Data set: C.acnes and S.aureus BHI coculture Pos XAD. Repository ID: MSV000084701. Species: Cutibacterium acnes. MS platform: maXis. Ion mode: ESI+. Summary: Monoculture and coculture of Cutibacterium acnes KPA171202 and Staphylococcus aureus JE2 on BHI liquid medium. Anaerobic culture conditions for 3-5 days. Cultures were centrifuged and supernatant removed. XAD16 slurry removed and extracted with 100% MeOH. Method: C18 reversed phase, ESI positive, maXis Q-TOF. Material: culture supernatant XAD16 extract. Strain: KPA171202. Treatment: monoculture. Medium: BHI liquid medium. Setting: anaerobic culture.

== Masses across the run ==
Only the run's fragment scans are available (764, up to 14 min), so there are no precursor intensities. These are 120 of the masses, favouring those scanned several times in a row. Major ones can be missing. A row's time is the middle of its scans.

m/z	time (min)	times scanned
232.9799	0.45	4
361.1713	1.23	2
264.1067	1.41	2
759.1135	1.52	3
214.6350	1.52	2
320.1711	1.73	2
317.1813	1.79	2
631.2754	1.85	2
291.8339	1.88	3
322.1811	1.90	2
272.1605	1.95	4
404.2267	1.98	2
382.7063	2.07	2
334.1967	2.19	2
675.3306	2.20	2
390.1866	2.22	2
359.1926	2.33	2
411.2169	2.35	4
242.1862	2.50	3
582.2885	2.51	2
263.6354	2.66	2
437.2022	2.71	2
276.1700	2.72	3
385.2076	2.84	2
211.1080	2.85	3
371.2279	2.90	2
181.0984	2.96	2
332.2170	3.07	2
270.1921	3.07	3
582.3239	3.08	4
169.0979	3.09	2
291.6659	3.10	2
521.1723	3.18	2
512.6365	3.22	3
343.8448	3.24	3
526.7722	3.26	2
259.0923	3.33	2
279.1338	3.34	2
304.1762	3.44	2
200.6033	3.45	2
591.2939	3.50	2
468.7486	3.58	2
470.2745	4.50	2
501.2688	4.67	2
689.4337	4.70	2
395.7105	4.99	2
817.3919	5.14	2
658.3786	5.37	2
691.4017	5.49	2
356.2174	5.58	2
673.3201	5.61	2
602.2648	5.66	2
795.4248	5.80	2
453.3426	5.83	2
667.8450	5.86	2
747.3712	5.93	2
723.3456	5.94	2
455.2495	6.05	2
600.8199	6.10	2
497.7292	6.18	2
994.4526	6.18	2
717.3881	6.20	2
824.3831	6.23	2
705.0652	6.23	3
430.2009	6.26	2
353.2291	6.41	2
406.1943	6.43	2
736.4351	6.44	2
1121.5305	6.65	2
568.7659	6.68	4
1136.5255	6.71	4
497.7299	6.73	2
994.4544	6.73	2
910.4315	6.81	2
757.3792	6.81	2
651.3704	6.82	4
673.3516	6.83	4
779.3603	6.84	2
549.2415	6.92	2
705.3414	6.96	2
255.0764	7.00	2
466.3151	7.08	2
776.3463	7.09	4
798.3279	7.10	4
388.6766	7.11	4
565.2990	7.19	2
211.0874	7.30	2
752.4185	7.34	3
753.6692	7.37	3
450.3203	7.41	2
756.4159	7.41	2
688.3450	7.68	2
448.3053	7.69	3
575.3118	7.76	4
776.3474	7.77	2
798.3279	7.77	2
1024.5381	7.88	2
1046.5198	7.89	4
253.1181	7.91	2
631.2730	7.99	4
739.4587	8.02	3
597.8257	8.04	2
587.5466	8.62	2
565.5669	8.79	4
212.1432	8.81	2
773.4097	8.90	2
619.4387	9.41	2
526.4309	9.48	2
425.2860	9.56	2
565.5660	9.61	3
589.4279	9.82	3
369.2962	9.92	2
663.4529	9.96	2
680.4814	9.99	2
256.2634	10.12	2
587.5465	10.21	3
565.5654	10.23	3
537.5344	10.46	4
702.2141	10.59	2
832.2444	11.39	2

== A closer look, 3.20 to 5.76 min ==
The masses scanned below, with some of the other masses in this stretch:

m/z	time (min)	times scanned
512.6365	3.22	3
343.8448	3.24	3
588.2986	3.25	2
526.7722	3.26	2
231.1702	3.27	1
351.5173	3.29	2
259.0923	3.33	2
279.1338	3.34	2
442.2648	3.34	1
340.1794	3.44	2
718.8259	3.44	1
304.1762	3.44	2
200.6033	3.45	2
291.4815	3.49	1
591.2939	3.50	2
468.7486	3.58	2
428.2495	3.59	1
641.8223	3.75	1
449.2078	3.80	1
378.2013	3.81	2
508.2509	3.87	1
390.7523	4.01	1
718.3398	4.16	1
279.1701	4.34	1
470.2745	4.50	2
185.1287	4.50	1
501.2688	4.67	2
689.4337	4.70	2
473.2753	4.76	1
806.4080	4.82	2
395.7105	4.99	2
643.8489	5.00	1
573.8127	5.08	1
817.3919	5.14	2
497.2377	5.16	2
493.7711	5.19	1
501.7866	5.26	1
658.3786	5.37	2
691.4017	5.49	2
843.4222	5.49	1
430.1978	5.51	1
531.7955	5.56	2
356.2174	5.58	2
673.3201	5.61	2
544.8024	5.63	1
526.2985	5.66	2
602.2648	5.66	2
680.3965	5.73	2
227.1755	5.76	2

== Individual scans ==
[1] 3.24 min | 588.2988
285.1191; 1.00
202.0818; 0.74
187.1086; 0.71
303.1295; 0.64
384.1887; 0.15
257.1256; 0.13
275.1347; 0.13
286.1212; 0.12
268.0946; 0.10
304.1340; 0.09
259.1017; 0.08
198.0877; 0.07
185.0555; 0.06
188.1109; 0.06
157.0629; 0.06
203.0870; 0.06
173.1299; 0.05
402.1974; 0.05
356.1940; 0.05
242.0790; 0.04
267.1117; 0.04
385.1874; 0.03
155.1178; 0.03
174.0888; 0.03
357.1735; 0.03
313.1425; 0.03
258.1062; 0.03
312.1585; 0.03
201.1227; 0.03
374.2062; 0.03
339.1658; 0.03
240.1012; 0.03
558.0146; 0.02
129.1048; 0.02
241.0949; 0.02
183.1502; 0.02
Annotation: Fragment formulas: 402.1974 C11H28N7O9+, 187.1086 C8H15N2O3+, 173.1299 C8H17N2O2+, 157.0629 C6H9N2O3+. Ion C24H42N7O10+, likely [M+H]+ of C24H41N7O10; structure open. Class: Carboxylic acids and derivatives.

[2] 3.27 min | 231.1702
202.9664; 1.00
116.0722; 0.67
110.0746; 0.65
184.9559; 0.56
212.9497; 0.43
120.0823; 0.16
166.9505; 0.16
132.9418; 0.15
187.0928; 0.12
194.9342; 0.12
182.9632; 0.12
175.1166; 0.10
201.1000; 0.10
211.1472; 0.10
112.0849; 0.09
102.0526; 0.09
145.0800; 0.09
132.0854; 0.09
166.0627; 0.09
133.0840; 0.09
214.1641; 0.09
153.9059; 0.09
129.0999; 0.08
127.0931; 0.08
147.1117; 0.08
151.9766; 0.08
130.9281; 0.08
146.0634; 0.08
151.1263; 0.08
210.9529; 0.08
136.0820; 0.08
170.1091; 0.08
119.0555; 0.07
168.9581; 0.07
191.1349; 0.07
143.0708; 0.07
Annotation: Low-mass fragments fit 116.0722 C5H10NO2+. No confident formula. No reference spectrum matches.

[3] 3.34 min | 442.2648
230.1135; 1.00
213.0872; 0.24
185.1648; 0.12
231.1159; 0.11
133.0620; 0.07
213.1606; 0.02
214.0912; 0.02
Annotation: Ion C20H36N5O6+, likely [M+H]+ of C20H35N5O6; structure open.

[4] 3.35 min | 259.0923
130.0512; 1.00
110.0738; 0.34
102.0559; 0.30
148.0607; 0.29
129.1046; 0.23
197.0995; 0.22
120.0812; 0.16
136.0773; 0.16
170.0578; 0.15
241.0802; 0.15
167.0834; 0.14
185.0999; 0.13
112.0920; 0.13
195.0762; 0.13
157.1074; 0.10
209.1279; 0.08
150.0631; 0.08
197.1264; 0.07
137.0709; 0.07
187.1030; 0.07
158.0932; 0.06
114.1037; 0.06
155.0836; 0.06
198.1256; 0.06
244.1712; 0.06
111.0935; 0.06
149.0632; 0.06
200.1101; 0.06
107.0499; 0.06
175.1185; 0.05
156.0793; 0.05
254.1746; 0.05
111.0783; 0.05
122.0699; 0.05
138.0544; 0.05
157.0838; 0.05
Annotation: Fragment formulas: 148.0607 C5H10NO4+, 130.0512 C5H8NO3+, 102.0559 C4H8NO2+. Ion formula C10H15N2O6+; adduct and structure open. Class: Carboxylic acids and derivatives.

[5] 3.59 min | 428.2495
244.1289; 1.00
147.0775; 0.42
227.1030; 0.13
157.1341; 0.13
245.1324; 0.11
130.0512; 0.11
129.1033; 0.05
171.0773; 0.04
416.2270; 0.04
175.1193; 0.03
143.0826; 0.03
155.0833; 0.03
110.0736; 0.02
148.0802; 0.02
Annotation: Assigned ions: 171.0773 C7H11N2O3+, 157.1341 C8H17N2O+, 147.0775 C5H11N2O3+, 130.0512 C5H8NO3+, 129.1033 C6H13N2O+. Ion C19H34N5O6+, likely [M+H]+ of C19H33N5O6; structure open.

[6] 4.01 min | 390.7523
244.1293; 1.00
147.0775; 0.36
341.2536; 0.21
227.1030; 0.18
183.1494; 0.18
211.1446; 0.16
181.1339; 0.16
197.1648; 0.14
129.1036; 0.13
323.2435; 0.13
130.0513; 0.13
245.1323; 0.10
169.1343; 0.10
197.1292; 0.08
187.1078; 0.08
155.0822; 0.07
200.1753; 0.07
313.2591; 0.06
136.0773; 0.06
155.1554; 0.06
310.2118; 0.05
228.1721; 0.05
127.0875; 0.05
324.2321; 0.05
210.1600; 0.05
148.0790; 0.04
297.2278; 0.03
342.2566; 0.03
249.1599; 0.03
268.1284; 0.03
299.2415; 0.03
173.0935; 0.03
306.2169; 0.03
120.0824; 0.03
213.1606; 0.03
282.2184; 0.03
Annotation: Low-mass fragments fit 155.1554 C9H19N2+, 147.0775 C5H11N2O3+, 136.0773 C8H10NO+, 130.0513 C5H8NO3+, 129.1036 C6H13N2O+. No confident formula. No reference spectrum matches.

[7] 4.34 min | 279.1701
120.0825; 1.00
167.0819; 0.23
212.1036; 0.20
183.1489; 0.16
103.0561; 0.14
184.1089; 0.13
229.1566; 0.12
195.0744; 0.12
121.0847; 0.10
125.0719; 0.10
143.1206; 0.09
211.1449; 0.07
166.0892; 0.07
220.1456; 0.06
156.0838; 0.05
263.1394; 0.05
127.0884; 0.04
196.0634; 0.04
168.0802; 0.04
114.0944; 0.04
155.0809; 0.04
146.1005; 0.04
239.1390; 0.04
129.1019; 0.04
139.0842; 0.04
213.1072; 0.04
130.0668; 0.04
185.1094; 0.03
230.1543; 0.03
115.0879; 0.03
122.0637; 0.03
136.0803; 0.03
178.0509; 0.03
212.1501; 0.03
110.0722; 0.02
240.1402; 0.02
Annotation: [M+H]+ of C15H22N2O3; a weak lead is 2-[[(2S)-2-amino-3-phenylpropanoyl]amino]hexanoic acid, CCCCC(NC(=O)C(N)Cc1ccccc1)C(=O)O or something close to it. Class: Carboxylic acids and derivatives. A better scan would help confirm this.

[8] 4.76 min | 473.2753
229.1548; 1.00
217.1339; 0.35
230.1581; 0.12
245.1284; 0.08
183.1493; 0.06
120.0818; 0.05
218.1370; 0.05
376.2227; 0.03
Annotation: Ion formula C25H37N4O5+; adduct and structure open. A better scan would help confirm this.

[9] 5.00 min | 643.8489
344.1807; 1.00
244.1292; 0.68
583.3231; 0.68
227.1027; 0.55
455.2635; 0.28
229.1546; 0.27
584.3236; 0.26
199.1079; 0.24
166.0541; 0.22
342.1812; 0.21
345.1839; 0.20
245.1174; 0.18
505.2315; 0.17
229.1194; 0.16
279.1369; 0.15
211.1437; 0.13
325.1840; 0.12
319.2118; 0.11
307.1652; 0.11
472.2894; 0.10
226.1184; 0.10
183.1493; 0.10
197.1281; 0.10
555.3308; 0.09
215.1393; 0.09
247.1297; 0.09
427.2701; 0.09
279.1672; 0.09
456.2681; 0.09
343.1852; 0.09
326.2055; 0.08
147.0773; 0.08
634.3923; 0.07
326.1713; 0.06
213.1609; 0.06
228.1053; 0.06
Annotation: Low-mass fragments fit 147.0773 C5H11N2O3+. No confident formula. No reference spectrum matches.

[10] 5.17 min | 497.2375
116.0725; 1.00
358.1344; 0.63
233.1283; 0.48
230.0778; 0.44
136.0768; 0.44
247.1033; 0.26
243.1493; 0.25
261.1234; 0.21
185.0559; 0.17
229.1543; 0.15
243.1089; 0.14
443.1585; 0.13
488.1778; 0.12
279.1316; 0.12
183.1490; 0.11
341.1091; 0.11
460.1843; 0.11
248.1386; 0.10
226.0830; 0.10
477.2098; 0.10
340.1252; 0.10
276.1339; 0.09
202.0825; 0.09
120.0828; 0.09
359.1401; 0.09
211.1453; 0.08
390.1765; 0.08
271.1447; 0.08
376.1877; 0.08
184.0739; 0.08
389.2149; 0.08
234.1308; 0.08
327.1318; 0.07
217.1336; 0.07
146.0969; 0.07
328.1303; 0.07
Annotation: Low-mass fragments fit 146.0969 C10H12N+. No confident formula. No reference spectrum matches.

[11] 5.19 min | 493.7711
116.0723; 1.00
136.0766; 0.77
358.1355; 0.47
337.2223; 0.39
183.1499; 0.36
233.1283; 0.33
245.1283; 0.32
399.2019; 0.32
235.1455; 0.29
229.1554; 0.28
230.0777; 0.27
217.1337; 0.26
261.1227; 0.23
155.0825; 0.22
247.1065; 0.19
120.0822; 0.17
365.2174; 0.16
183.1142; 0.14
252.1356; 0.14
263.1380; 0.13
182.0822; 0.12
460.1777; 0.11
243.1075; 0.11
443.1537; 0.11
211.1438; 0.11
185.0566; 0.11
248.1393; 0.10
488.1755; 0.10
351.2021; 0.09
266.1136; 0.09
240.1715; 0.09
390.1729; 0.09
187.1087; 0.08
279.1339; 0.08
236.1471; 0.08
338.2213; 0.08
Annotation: Low-mass fragments fit 120.0822 C8H10N+, 116.0723 C5H10NO2+. No confident formula. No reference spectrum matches.

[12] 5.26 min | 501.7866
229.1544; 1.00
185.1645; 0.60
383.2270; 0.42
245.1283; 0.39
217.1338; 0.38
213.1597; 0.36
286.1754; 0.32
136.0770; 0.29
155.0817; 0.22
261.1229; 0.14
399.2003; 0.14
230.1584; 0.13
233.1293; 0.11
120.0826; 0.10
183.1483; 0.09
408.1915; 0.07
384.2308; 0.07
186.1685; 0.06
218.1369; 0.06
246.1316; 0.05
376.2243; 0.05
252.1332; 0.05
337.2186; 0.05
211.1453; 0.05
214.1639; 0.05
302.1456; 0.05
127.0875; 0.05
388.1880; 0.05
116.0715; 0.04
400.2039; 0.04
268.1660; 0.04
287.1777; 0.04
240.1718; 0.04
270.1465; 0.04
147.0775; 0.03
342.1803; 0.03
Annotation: Low-mass fragments fit 136.0770 C8H10NO+, 120.0826 C8H10N+. No confident formula. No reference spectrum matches.

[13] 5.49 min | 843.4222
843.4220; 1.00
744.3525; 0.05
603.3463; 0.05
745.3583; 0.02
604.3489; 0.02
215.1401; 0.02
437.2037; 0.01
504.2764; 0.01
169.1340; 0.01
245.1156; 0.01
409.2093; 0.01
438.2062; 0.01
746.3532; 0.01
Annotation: Ion C38H60N8NaO12+, likely [M+Na]+ of C38H60N8O12; structure open. This ion alone may not settle the call.

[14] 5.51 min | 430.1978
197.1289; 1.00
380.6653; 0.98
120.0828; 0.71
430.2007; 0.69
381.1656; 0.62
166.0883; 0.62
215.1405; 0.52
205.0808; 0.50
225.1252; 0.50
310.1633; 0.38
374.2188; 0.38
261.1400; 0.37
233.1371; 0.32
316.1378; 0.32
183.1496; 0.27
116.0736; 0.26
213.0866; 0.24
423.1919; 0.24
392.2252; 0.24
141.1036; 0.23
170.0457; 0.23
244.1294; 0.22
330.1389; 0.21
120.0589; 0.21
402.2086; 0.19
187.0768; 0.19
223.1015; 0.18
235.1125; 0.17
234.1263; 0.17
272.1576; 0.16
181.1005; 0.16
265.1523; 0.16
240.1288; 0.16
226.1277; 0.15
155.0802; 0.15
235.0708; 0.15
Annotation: Neutral losses: CO to 402.2086. Low-mass fragments fit 166.0883 C9H12NO2+, 141.1036 C7H13N2O+. No confident formula. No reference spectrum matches.

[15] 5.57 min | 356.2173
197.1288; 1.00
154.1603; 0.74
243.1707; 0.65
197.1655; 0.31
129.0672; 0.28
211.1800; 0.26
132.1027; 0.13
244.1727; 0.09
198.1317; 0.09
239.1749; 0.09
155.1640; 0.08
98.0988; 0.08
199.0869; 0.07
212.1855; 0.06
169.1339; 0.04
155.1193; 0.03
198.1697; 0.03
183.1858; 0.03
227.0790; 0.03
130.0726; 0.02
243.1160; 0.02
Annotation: Assigned product ions: 243.1707 C12H23N2O3+, 197.1655 C11H21N2O+, 197.1288 C10H17N2O2+, 154.1603 C10H20N+. Tentative composition C17H30N3O5+.

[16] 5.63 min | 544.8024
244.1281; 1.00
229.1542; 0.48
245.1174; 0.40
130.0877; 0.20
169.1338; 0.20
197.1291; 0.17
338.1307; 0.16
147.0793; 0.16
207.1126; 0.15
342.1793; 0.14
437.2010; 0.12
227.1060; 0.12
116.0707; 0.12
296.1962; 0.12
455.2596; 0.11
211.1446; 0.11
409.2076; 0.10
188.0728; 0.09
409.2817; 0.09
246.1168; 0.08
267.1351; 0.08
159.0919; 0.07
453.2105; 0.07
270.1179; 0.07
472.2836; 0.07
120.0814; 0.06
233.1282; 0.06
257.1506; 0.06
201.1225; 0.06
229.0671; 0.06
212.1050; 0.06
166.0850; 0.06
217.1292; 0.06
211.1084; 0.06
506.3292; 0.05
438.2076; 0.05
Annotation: Low-mass fragments fit 130.0877 C6H12NO2+, 120.0814 C8H10N+, 116.0707 C5H10NO2+. No confident formula. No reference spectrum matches.

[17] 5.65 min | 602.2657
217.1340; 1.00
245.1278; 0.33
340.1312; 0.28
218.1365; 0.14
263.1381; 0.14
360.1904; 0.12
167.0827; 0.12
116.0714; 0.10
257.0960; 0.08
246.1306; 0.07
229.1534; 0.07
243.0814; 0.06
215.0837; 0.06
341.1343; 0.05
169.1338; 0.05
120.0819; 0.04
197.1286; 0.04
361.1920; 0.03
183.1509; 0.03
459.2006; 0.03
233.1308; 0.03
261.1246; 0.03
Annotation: Peaks explained: 360.1904 C14H26N5O6+, 167.0827 C8H11N2O2+, 116.0714 C5H10NO2+. Ion C29H40N5O7S+, likely [M+H]+ of C29H39N5O7S; structure open.
Possible structures for C29H39N5O7S [M+H]+ (probability):
  0.22 CSCCC(NC(=O)C1CCC(=O)N1)C(=O)N1CCCC1C(=O)NC(Cc1ccccc1)C(=O)N1CCCC1C(=O)O (in silico)
  0.78 not listed

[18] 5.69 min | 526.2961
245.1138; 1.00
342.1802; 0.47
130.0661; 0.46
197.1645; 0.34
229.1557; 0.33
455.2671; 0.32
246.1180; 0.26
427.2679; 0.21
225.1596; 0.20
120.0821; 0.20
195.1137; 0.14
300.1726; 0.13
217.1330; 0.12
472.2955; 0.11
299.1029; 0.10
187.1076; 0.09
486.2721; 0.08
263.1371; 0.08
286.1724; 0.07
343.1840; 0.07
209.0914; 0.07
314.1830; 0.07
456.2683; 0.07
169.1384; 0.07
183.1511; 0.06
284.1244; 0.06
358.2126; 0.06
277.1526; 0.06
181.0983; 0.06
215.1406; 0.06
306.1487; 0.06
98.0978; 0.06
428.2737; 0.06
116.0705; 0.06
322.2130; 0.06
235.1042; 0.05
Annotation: Tentative composition C23H40N7O7+. This spectrum alone may not be enough to confirm it.
Possible structures for C23H39N7O7 [M+H]+ (probability):
  0.11 NCCCCC(NC(=O)CNC(=O)C1CCCN1)C(=O)N1CCCC1C(=O)NC(CCC(N)=O)C(=O)O (in silico)
  0.89 not listed

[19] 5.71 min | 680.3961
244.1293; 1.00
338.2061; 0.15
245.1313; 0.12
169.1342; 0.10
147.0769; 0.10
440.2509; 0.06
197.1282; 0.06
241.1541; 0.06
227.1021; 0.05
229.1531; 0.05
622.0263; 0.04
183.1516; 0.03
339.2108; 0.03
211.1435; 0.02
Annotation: Assigned ions: 338.2061 C12H28N5O6+, 169.1342 C9H17N2O+. Ion C32H54N7O9+, likely [M+H]+ of C32H53N7O9; structure open.

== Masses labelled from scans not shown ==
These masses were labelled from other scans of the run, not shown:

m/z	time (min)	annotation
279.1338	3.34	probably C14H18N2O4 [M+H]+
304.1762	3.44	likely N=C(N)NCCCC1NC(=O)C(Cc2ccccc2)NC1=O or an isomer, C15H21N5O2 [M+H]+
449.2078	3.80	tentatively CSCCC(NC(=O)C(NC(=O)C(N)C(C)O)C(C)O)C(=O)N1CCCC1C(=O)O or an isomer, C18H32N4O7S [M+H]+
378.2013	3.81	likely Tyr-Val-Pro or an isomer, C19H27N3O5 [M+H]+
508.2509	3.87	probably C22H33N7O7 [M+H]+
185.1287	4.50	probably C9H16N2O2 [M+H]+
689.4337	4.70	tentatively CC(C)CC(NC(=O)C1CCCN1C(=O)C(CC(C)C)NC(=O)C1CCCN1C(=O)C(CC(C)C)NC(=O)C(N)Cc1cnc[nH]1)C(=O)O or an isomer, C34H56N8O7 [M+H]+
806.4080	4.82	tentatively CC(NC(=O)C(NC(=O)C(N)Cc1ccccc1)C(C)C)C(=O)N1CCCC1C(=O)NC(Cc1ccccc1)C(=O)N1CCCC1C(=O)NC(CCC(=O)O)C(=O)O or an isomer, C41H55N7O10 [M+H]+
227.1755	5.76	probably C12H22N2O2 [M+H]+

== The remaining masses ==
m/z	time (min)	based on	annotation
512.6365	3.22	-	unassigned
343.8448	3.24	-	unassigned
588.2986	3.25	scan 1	probably C24H41N7O10 [M+H]+
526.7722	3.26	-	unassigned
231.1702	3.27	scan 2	unassigned
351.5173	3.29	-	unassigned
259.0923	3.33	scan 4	C10H15N2O6+
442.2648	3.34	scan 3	probably C20H35N5O6 [M+H]+
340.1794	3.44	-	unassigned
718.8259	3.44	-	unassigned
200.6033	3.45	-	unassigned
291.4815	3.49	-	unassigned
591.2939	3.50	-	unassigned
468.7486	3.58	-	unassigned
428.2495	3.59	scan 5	probably C19H33N5O6 [M+H]+
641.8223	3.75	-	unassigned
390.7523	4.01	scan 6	unassigned
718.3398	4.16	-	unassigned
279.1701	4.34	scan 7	tentatively 2-[[(2S)-2-amino-3-phenylpropanoyl]amino]hexanoic acid or an isomer, C15H22N2O3 [M+H]+
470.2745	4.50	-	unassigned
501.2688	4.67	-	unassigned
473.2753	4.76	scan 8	probably C25H37N4O5+
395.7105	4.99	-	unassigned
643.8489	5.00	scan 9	unassigned
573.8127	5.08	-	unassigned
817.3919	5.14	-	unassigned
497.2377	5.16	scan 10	unassigned
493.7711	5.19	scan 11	unassigned
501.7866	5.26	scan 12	unassigned
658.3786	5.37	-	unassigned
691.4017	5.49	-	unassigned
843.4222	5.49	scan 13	probably C38H60N8O12 [M+Na]+
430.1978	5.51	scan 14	unassigned
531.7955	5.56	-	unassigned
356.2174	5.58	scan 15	tentatively C17H30N3O5+
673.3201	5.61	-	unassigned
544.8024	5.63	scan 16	unassigned
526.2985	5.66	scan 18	tentatively C23H40N7O7+
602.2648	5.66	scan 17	probably C29H39N5O7S [M+H]+
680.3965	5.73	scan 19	probably C32H53N7O9 [M+H]+